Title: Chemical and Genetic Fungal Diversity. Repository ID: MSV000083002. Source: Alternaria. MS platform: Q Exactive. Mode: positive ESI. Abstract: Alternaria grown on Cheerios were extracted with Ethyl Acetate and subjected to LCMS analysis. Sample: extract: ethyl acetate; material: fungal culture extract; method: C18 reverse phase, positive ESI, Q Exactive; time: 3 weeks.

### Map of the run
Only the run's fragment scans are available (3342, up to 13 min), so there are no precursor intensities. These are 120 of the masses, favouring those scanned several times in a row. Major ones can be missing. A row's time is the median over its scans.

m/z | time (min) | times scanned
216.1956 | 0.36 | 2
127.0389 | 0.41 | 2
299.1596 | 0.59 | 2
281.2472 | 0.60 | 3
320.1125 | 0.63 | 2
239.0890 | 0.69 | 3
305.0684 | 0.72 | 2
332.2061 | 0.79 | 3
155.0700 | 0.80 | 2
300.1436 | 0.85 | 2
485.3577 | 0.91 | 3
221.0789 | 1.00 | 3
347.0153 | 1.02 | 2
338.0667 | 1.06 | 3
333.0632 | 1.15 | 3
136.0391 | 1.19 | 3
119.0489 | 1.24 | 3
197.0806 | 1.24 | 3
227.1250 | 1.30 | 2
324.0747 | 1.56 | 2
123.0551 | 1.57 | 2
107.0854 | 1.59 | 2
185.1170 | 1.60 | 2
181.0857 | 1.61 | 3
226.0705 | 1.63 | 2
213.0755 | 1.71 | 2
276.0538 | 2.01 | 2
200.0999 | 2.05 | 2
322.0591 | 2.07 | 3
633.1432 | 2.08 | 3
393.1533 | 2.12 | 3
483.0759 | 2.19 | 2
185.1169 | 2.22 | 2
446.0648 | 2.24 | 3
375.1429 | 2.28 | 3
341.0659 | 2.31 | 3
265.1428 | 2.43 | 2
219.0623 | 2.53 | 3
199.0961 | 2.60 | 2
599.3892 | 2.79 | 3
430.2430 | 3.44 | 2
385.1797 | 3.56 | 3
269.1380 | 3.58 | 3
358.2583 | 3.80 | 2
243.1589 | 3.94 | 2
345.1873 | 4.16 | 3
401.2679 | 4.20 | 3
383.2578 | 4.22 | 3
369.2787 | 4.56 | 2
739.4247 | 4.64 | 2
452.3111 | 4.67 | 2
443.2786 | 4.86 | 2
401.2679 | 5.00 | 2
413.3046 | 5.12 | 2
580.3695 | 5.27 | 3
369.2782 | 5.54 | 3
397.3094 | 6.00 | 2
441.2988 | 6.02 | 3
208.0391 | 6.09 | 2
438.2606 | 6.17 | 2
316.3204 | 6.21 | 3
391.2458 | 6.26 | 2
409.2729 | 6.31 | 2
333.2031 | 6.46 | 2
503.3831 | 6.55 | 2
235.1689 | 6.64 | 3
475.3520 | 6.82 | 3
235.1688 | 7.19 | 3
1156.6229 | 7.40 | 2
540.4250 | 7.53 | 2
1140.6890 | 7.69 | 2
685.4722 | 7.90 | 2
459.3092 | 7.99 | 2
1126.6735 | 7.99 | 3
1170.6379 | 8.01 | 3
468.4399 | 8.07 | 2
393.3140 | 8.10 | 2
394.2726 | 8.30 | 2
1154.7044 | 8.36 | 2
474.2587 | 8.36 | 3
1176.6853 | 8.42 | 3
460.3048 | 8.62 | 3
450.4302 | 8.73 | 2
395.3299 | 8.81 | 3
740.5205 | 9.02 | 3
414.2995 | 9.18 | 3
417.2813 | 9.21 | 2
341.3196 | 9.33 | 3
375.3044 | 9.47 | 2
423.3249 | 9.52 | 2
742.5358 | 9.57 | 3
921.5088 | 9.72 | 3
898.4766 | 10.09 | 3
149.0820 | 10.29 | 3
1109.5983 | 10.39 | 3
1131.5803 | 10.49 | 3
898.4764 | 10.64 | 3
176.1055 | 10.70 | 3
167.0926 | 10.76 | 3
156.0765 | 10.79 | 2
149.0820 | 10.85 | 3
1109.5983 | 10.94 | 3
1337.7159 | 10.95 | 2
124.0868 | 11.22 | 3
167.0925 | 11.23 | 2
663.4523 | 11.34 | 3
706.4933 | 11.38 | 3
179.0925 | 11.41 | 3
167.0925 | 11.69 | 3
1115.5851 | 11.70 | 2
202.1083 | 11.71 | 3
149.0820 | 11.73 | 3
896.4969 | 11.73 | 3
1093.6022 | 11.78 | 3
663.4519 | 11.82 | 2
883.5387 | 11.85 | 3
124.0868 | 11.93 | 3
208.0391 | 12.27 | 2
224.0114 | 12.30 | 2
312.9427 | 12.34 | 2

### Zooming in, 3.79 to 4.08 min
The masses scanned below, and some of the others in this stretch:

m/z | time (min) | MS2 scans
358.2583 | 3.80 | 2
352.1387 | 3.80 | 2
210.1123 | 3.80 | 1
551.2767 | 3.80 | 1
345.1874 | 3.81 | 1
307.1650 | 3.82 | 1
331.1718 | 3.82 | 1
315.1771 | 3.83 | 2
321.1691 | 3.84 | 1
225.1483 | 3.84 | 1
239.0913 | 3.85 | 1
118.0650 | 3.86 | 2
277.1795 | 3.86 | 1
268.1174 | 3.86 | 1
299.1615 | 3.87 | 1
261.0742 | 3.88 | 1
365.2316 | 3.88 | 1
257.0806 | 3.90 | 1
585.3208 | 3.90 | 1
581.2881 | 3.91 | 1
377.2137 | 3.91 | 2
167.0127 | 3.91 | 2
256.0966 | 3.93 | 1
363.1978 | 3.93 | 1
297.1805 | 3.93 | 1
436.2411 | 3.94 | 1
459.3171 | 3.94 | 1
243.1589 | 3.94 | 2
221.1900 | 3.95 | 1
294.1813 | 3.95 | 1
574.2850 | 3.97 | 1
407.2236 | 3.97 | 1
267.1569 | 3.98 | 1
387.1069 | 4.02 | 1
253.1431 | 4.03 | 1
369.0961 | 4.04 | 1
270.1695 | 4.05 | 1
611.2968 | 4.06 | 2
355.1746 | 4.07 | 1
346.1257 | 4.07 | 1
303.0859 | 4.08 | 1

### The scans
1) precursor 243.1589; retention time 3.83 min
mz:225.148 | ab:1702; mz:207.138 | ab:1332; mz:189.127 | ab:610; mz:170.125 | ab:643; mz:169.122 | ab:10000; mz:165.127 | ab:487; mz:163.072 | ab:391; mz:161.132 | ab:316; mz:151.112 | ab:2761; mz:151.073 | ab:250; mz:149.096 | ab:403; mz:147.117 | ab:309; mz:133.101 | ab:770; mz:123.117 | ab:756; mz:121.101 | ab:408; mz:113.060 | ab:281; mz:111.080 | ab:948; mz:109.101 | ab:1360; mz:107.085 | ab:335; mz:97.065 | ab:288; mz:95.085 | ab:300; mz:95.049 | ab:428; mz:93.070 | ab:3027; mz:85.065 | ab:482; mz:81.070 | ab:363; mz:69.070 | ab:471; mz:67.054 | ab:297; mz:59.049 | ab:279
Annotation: Likely formula C13H22O4 ([M+H]+, ion C13H23O4+).
Peak assignments:
225.148 = C13H21O3+ loss of H2O
207.138 = C13H19O2+ loss of 2 H2O
189.127 = C13H17O+ loss of 3 H2O
169.122 = C10H17O2+ loss of C3H6O2
165.127 = C11H17O+ loss of C2H6O3
151.112 = C10H15O+ loss of C3H8O3
149.096 = C10H13O+
133.101 = C10H13+
123.117 = C9H15+
121.101 = C9H13+
111.080 = C7H11O+
109.101 = C8H13+
95.049 = C6H7O+
93.070 = C7H9+
85.065 = C5H9O+
69.070 = C5H9+

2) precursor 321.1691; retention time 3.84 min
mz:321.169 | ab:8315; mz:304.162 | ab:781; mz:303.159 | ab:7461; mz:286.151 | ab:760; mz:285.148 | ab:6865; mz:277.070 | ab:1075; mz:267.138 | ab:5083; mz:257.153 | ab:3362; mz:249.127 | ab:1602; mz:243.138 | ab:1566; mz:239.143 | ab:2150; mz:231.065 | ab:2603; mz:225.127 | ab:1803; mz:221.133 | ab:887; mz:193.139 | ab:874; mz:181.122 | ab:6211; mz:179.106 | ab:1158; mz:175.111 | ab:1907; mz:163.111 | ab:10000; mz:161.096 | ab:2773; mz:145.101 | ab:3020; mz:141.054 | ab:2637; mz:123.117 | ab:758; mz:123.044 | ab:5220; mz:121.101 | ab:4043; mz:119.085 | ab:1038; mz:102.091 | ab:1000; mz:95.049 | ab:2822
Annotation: Likely formula C18H24O5 ([M+H]+, ion C18H25O5+).
Ranked candidates for C18H24O5 [M+H]+:
CC12CCC3C(CCC4(O)C(O)C(=O)C=CC34O)C1CCC2=O: 0.04
Tricycloalternarene L, CC(CCC(=O)O)C1=CCC2(C)OC3=C(CC12)C(=O)CCC3O: 0.03
Tricycloalternarene a, CC(CCC(=O)O)C1=CCC2(C)OC3=C(CC12)C(=O)C(O)CC3: 0.03
not listed: 0.90
Peak assignments:
321.169 = C18H25O5+ (precursor)
303.159 = C18H23O4+ loss of H2O
285.148 = C18H21O3+ loss of 2 H2O
267.138 = C18H19O2+ loss of 3 H2O
257.153 = C17H21O2+ loss of CH2O2 + H2O
249.127 = C18H17O+
243.138 = C16H19O2+ loss of C2H6O3
239.143 = C17H19O+
225.127 = C16H17O+
221.133 = C17H17+
181.122 = C11H17O2+
179.106 = C11H15O2+
175.111 = C12H15O+
163.111 = C11H15O+
161.096 = C11H13O+
145.101 = C11H13+
141.054 = C7H9O3+
123.117 = C9H15+
123.044 = C7H7O2+
121.101 = C9H13+
119.085 = C9H11+
95.049 = C6H7O+

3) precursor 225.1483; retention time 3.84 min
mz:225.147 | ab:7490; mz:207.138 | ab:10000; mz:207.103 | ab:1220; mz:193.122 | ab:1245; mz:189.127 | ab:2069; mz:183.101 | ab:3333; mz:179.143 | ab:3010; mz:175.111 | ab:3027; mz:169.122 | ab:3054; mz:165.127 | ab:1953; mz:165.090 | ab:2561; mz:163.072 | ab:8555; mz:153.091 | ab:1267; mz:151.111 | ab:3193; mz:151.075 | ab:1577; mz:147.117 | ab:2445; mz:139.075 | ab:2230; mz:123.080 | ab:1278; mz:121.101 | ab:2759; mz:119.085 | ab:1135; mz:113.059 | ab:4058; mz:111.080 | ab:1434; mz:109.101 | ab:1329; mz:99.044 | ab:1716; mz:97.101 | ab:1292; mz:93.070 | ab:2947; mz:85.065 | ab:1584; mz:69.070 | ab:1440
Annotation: The ion is C13H21O3+.
Peak assignments:
225.147 = C13H21O3+ (precursor)
207.138 = C13H19O2+ loss of H2O
193.122 = C12H17O2+ loss of CH4O
189.127 = C13H17O+ loss of 2 H2O
183.101 = C10H15O3+ loss of C3H6
179.143 = C12H19O+ loss of CH2O2
175.111 = C12H15O+
169.122 = C10H17O2+ loss of C3H4O
165.127 = C11H17O+ loss of C2H4O2
165.090 = C10H13O2+ loss of C3H8O
153.091 = C9H13O2+ loss of C4H8O
151.111 = C10H15O+ loss of C3H6O2
151.075 = C9H11O2+ loss of C4H10O
147.117 = C11H15+ loss of C2H6O3
139.075 = C8H11O2+ loss of C5H10O
123.080 = C8H11O+
121.101 = C9H13+
119.085 = C9H11+
113.059 = C6H9O2+
111.080 = C7H11O+
109.101 = C8H13+
99.044 = C5H7O2+
97.101 = C7H13+
93.070 = C7H9+
85.065 = C5H9O+
69.070 = C5H9+

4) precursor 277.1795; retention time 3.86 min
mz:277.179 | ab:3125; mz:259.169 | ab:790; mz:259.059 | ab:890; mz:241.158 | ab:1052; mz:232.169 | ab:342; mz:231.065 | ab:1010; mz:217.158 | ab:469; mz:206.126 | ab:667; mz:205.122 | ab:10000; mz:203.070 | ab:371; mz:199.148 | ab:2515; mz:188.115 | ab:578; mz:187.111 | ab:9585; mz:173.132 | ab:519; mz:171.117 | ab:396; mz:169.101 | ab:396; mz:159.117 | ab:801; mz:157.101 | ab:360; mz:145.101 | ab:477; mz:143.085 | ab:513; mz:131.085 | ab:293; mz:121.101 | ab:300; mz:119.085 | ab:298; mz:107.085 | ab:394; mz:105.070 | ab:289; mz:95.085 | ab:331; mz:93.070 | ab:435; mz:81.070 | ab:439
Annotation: The ion is C17H25O3+.
Ranked candidates for C17H24O3 [M+H]+:
CC(=O)C(C)C(O)C(C)c1ccc(C)cc1C=CCO: 0.07
Panowamycin A, CC(=O)C(C)C1OC(CCO)c2cc(C)ccc2C1C: 0.06
not listed: 0.87
Peak assignments:
277.179 = C17H25O3+ (precursor)
259.169 = C17H23O2+ loss of H2O
241.158 = C17H21O+ loss of 2 H2O
217.158 = C15H21O+ loss of C2H4O2
205.122 = C13H17O2+ loss of C4H8O
199.148 = C15H19+ loss of C2H6O3
187.111 = C13H15O+ loss of C4H10O2
173.132 = C13H17+
159.117 = C12H15+
145.101 = C11H13+
143.085 = C11H11+
93.070 = C7H9+
81.070 = C6H9+

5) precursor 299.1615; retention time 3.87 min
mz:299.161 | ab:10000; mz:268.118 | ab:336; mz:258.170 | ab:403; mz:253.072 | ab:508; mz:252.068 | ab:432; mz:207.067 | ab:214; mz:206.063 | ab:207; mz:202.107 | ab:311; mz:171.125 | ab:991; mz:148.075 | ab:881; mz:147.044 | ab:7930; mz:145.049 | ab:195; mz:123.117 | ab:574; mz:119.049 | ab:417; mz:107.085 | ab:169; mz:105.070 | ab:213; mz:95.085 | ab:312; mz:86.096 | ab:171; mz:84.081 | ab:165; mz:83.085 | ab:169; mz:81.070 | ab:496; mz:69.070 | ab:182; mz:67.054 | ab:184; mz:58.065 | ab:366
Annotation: Likely formula C17H24O3 ([M+Na]+, ion C17H24NaO3+).
Ranked candidates for C17H24O3 [M+Na]+:
octyl (E)-3-(4-hydroxyphenyl)prop-2-enoate, CCCCCCCCOC(=O)C=Cc1ccc(O)cc1: 0.15
3-(4-octoxyphenyl)prop-2-enoic acid, CCCCCCCCOc1ccc(C=CC(=O)O)cc1: 0.05
not listed: 0.80
Peak assignments:
299.161 = C17H24NaO3+ (precursor)
147.044 = C9H7O2+
123.117 = C9H15+
119.049 = C8H7O+
81.070 = C6H9+

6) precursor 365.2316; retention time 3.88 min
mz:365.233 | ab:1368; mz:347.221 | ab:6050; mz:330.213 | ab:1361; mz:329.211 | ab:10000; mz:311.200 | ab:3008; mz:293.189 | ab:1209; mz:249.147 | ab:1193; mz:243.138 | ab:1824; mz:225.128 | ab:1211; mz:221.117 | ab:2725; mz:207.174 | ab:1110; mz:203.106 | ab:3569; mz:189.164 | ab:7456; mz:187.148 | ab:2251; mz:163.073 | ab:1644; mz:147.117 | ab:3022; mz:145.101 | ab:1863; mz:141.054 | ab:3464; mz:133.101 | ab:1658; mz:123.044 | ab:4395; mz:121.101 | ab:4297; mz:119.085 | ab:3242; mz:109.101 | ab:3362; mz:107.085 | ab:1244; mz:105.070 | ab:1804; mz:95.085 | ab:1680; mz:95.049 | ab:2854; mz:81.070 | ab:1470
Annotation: The ion is C21H33O5+.
Peak assignments:
365.233 = C21H33O5+ (precursor)
347.221 = C21H31O4+ loss of H2O
329.211 = C21H29O3+ loss of 2 H2O
311.200 = C21H27O2+ loss of 3 H2O
293.189 = C21H25O+
249.147 = C15H21O3+
221.117 = C13H17O3+
207.174 = C14H23O+
203.106 = C13H15O2+
189.164 = C14H21+
187.148 = C14H19+
147.117 = C11H15+
145.101 = C11H13+
141.054 = C7H9O3+
133.101 = C10H13+
123.044 = C7H7O2+
121.101 = C9H13+
119.085 = C9H11+
109.101 = C8H13+
107.085 = C8H11+
105.070 = C8H9+
95.085 = C7H11+
95.049 = C6H7O+
81.070 = C6H9+

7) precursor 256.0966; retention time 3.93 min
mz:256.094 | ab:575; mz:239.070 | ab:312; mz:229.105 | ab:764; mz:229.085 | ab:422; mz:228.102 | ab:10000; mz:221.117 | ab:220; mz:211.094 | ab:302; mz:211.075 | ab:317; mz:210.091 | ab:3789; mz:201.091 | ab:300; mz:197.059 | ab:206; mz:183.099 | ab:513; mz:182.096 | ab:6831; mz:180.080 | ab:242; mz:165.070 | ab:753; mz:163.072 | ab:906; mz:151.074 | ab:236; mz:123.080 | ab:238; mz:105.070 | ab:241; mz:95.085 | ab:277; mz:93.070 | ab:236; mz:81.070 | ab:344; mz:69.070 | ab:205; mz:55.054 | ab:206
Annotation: The ion is C15H14NO3+.
Peak assignments:
256.094 = C15H14NO3+ (precursor)
229.085 = C14H13O3+ loss of HCN
228.102 = C14H14NO2+ loss of CO
210.091 = C14H12NO+ loss of CH2O2
182.096 = C13H12N+ loss of C2H2O3
165.070 = C13H9+ loss of C2H5NO3

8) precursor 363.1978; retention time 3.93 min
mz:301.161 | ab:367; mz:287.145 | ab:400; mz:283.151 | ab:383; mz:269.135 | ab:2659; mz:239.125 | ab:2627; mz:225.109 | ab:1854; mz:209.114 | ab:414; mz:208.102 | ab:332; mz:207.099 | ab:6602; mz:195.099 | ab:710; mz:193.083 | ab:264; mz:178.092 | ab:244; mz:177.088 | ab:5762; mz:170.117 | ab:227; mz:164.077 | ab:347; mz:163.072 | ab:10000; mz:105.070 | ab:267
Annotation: Likely formula C13H26N6O6 ([M+H]+, ion C13H27N6O6+). Likely class: Organonitrogen compounds.
Ranked candidates for C13H26N6O6 [M+H]+:
COCN(CO)c1nc(N(CO)COC)nc(N(COC)COC)n1: 0.46
COCN(COC)c1nc(N(CO)CO)nc(N(COC)COC)n1: 0.23
not listed: 0.31
Peak assignments:
287.145 = C10H19N6O4+ loss of C3H8O2
269.135 = C10H17N6O3+
195.099 = C7H11N6O+
177.088 = C7H9N6+
163.072 = C6H7N6+

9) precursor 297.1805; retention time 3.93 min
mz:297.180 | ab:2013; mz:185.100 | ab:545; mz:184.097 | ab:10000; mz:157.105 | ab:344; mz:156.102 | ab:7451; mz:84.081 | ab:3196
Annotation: Best ion formula, uncertain: C15H25N2O4+. This scan alone may not settle the call.
Peak assignments:
297.180 = C15H25N2O4+ (precursor)
184.097 = C9H14NO3+
156.102 = C8H14NO2+
84.081 = C5H10N+

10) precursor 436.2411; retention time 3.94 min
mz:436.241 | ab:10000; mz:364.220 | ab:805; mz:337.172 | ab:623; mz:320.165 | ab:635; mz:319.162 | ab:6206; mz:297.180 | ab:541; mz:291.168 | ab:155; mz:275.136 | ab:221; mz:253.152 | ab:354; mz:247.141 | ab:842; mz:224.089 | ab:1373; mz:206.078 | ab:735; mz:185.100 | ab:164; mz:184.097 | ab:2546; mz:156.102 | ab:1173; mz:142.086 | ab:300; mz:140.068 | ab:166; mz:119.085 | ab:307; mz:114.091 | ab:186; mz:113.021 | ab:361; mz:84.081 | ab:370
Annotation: Likely formula C20H35N3O6 ([M+Na]+, ion C20H35N3NaO6+).
Peak assignments:
436.241 = C20H35N3NaO6+ (precursor)
364.220 = C17H31N3NaO4+ loss of C3H4O2
337.172 = C15H26N2NaO5+ loss of C5H9NO
319.162 = C15H24N2NaO4+
297.180 = C15H25N2O4+
253.152 = C11H22N2NaO3+
247.141 = C12H20N2NaO2+
224.089 = C9H15NNaO4+
206.078 = C9H13NNaO3+
184.097 = C9H14NO3+
156.102 = C8H14NO2+
142.086 = C7H12NO2+
119.085 = C9H11+
113.021 = C3H6NaO3+
84.081 = C5H10N+

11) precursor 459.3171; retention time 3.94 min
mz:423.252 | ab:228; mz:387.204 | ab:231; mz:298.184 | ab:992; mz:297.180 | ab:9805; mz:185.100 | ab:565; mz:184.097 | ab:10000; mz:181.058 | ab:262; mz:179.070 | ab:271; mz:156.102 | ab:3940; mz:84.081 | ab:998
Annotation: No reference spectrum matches. Ranked ion formulas (unconfirmed): C22H43N4O6+, score 0.27. Small ions: 156.102 C8H14NO2+, 84.081 C5H10N+.

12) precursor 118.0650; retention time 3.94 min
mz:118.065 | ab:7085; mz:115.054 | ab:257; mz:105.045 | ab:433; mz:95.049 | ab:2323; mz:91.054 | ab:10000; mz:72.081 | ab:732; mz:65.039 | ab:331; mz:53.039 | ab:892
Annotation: The ion is C8H8N+.
Peak assignments:
118.065 = C8H8N+ (precursor)
91.054 = C7H7+ loss of HCN
53.039 = C4H5+ loss of C4H3N

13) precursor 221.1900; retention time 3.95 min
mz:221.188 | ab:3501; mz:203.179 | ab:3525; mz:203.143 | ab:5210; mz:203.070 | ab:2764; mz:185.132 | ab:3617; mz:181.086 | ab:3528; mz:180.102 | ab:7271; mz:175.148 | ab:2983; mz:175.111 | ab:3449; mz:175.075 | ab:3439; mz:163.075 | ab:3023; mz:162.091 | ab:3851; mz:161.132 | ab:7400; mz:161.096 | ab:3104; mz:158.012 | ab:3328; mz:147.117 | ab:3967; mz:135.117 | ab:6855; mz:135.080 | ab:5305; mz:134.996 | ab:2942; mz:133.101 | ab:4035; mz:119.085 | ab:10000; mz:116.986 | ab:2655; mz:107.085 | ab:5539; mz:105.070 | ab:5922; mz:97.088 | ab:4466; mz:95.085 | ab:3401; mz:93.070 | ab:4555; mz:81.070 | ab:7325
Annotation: The ion is C15H25O+.
Ranked candidates for C15H24O [M+H]+:
8,9-Epoxycedrane, CC1CCC2C(C)(C)C3CC12CC1OC13C: 0.07
beta-SANTALOL, C=C1C2CCC(C2)C1(C)CCC=C(C)CO: 0.04
not listed: 0.89
Peak assignments:
221.188 = C15H25O+ (precursor)
203.179 = C15H23+ loss of H2O
175.148 = C13H19+ loss of C2H6O
161.132 = C12H17+ loss of C3H8O
147.117 = C11H15+ loss of C4H10O
135.117 = C10H15+ loss of C5H10O
135.080 = C9H11O+ loss of C6H14
133.101 = C10H13+ loss of C5H12O
119.085 = C9H11+
107.085 = C8H11+
105.070 = C8H9+
95.085 = C7H11+
93.070 = C7H9+
81.070 = C6H9+

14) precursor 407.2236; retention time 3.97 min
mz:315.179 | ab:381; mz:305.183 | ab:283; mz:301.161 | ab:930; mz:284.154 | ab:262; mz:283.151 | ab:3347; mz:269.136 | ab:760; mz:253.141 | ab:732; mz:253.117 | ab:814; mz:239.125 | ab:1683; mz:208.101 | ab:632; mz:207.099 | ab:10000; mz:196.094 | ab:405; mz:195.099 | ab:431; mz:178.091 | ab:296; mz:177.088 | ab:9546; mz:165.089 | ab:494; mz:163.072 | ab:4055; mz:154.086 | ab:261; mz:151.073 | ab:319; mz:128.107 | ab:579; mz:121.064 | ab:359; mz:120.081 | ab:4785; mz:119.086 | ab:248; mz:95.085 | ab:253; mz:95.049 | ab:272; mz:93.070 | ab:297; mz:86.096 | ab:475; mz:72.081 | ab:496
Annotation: Likely formula C15H30N6O7 ([M+H]+, ion C15H31N6O7+).
Ranked candidates for C15H30N6O7 [M+H]+:
COCOCN(COC)c1nc(N(CO)COC)nc(N(COC)COC)n1: 0.49
not listed: 0.51
Peak assignments:
301.161 = C11H21N6O4+
253.117 = C12H17N2O4+
207.099 = C8H11N6O+
195.099 = C7H11N6O+
177.088 = C7H9N6+
165.089 = C6H9N6+
163.072 = C6H7N6+
128.107 = C7H14NO+
120.081 = C8H10N+
86.096 = C5H12N+
72.081 = C4H10N+

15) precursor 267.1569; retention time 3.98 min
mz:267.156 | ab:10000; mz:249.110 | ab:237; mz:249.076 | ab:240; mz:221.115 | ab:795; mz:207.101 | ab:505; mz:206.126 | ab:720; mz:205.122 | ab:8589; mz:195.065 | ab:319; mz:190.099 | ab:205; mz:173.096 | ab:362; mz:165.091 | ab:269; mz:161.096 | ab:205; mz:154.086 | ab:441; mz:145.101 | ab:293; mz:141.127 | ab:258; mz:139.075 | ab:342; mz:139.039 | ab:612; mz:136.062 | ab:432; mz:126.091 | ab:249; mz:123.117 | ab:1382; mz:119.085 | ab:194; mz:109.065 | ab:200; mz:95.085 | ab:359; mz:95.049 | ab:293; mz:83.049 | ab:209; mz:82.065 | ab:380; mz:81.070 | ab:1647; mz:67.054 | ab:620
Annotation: Best ion formula, uncertain: C13H24NaO4+. Another ion of the same compound would help confirm this.

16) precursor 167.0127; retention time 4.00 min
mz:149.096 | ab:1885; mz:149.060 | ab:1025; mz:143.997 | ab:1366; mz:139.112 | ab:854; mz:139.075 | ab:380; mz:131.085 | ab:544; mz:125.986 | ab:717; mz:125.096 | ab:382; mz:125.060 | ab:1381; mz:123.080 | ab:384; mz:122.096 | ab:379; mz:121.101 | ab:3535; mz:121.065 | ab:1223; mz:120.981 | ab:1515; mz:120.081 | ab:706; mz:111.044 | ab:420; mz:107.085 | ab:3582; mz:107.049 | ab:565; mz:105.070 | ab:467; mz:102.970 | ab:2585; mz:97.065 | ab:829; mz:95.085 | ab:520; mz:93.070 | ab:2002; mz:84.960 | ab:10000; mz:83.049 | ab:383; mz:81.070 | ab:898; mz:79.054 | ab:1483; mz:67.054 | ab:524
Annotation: Probably not a sample metabolite as such: calcium adduct ion, CaC5H7N2O2+. This scan alone may not settle the call.

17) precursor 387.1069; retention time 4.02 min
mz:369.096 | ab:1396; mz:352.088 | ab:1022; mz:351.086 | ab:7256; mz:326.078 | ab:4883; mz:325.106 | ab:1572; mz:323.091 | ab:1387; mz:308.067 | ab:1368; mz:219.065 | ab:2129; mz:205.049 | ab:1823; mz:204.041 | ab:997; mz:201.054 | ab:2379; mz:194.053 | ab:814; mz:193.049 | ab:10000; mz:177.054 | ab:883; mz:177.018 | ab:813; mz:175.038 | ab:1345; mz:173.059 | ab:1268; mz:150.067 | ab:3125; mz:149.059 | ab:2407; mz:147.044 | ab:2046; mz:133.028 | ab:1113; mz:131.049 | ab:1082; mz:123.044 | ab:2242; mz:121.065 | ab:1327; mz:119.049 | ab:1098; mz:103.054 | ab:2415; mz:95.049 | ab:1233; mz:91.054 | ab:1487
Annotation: Likely formula C20H18O8 ([M+H]+, ion C20H19O8+).
Ranked candidates for C20H18O8 [M+H]+:
DCA-CC, COc1cc(C2Oc3c(OC)cc(C=CC(=O)O)cc3C2C(=O)O)ccc1O: 0.09
COc1cc(C=CC(=O)O)ccc1Oc1cc(C=CC(=O)O)cc(OC)c1O: 0.04
not listed: 0.87
Peak assignments:
369.096 = C20H17O7+ loss of H2O
351.086 = C20H15O6+ loss of 2 H2O
326.078 = C18H14O6+•
325.106 = C19H17O5+ loss of CH2O3
323.091 = C19H15O5+ loss of CH2O2 + H2O
308.067 = C18H12O5+•
219.065 = C12H11O4+
205.049 = C11H9O4+
201.054 = C12H9O3+
193.049 = C10H9O4+
177.054 = C10H9O3+
177.018 = C9H5O4+
175.038 = C10H7O3+
173.059 = C11H9O2+
150.067 = C9H10O2+•
149.059 = C9H9O2+
147.044 = C9H7O2+
133.028 = C8H5O2+
131.049 = C9H7O+
123.044 = C7H7O2+
121.065 = C8H9O+
119.049 = C8H7O+
103.054 = C8H7+
95.049 = C6H7O+
91.054 = C7H7+

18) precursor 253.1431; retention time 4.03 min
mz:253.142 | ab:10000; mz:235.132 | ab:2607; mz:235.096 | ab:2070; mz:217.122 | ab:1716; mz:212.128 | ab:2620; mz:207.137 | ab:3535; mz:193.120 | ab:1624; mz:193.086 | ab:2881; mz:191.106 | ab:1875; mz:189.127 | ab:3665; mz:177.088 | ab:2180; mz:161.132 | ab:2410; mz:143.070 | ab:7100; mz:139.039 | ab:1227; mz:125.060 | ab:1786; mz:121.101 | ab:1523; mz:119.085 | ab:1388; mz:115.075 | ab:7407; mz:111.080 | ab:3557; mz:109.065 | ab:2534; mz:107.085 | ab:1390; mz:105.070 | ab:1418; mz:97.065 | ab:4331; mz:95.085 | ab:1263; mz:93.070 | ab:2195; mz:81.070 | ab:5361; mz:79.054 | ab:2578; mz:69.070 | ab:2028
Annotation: The ion is C14H21O4+.
Peak assignments:
253.142 = C14H21O4+ (precursor)
235.132 = C14H19O3+ loss of H2O
217.122 = C14H17O2+ loss of 2 H2O
207.137 = C13H19O2+ loss of CH2O2
193.086 = C11H13O3+ loss of C3H8O
191.106 = C12H15O2+ loss of C2H6O2
189.127 = C13H17O+ loss of CH2O2 + H2O
161.132 = C12H17+ loss of C2H4O4
143.070 = C7H11O3+
139.039 = C7H7O3+
125.060 = C7H9O2+
121.101 = C9H13+
119.085 = C9H11+
115.075 = C6H11O2+
111.080 = C7H11O+
109.065 = C7H9O+
107.085 = C8H11+
105.070 = C8H9+
97.065 = C6H9O+
95.085 = C7H11+
93.070 = C7H9+
81.070 = C6H9+
79.054 = C6H7+
69.070 = C5H9+

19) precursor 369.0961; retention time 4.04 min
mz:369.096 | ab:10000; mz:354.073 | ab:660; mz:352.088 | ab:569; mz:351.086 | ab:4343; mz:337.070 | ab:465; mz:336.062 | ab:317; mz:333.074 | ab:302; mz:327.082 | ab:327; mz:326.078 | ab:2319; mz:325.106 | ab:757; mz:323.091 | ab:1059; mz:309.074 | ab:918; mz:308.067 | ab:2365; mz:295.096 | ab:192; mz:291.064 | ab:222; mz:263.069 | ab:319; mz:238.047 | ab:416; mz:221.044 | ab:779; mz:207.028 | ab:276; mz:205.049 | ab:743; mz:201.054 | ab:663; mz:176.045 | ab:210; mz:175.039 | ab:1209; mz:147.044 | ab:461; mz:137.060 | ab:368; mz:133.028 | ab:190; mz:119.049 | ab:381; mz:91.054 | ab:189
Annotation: Comes out with scan 17, and the two masses fit one molecule, C20H18O8, as [M+H]+ there and [M+H-H2O]+ here. So this ion is probably C20H17O7+.
Peak assignments:
369.096 = C20H17O7+ (precursor)
354.073 = C19H14O7+•
351.086 = C20H15O6+ loss of H2O
337.070 = C19H13O6+ loss of CH4O
333.074 = C20H13O5+ loss of 2 H2O
326.078 = C18H14O6+•
325.106 = C19H17O5+ loss of CO2
323.091 = C19H15O5+ loss of CH2O2
308.067 = C18H12O5+•
295.096 = C18H15O4+ loss of C2H2O3
291.064 = C18H11O4+ loss of C2H6O3
263.069 = C17H11O3+
221.044 = C11H9O5+
207.028 = C10H7O5+
205.049 = C11H9O4+
201.054 = C12H9O3+
175.039 = C10H7O3+
147.044 = C9H7O2+
137.060 = C8H9O2+
133.028 = C8H5O2+
119.049 = C8H7O+
91.054 = C7H7+

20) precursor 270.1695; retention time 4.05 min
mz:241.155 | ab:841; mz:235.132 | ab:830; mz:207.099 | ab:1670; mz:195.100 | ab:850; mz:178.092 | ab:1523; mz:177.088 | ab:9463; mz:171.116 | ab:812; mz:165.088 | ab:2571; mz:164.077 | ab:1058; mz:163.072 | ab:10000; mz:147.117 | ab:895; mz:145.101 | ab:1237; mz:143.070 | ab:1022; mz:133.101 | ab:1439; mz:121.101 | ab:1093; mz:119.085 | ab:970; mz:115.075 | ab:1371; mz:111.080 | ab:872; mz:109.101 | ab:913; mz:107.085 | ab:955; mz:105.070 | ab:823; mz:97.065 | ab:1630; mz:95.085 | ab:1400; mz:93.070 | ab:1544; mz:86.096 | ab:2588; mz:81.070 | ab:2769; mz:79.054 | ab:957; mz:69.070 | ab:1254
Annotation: The ion is C14H24NO4+. Much of the strong signal is not assigned to this ion.

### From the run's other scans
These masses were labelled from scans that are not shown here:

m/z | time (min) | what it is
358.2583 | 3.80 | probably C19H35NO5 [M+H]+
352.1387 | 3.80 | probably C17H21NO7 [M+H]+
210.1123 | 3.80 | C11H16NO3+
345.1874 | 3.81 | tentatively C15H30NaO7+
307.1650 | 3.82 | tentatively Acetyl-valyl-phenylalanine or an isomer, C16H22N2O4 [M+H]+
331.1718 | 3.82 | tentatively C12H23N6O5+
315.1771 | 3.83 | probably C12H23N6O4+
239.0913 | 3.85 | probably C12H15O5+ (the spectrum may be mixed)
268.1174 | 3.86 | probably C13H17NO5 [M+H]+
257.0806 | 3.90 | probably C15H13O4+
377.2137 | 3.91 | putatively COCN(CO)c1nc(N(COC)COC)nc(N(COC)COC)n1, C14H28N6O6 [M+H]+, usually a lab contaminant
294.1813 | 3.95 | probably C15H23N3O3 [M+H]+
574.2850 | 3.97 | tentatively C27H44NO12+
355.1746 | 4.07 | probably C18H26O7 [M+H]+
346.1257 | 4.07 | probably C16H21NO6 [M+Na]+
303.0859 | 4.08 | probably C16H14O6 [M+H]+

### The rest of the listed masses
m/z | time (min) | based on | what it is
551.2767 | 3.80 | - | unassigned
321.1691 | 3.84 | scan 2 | probably C18H24O5 [M+H]+
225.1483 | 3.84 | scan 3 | C13H21O3+
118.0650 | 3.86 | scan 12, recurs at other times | C8H8N+ (perhaps background, or a peak's tail)
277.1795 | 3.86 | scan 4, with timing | probably [M+H]+ of the molecule that gives 299.1615 (C17H24O3)
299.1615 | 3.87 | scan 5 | probably C17H24O3 [M+Na]+
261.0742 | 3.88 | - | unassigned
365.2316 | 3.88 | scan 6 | C21H33O5+
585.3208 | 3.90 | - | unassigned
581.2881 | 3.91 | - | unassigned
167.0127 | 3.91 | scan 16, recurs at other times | probably a calcium adduct ion (perhaps background, or a peak's tail)
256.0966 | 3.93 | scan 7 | C15H14NO3+
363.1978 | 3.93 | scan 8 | probably C13H26N6O6 [M+H]+
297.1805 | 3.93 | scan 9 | tentatively C15H25N2O4+
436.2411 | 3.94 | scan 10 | probably C20H35N3O6 [M+Na]+
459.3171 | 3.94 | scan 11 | unassigned
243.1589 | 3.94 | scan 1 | probably C13H22O4 [M+H]+
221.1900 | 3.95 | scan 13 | C15H25O+
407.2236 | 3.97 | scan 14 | probably C15H30N6O7 [M+H]+
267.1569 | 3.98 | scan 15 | tentatively C13H24NaO4+
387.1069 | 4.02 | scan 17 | probably C20H18O8 [M+H]+
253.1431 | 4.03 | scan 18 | C14H21O4+
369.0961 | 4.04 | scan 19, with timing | probably [M+H-H2O]+ of the molecule that gives 387.1069 (C20H18O8)
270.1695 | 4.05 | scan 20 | probably C14H24NO4+ (the spectrum may be mixed)
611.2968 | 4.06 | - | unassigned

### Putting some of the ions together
- At 3.87 min, 2 masses probably come from one molecule, C17H24O3: 299.1615 [M+Na]+ and 277.1795 [M+H]+.
- At 4.02 min, 2 masses probably come from one molecule, C20H18O8: 387.1069 [M+H]+ and 369.0961 [M+H-H2O]+.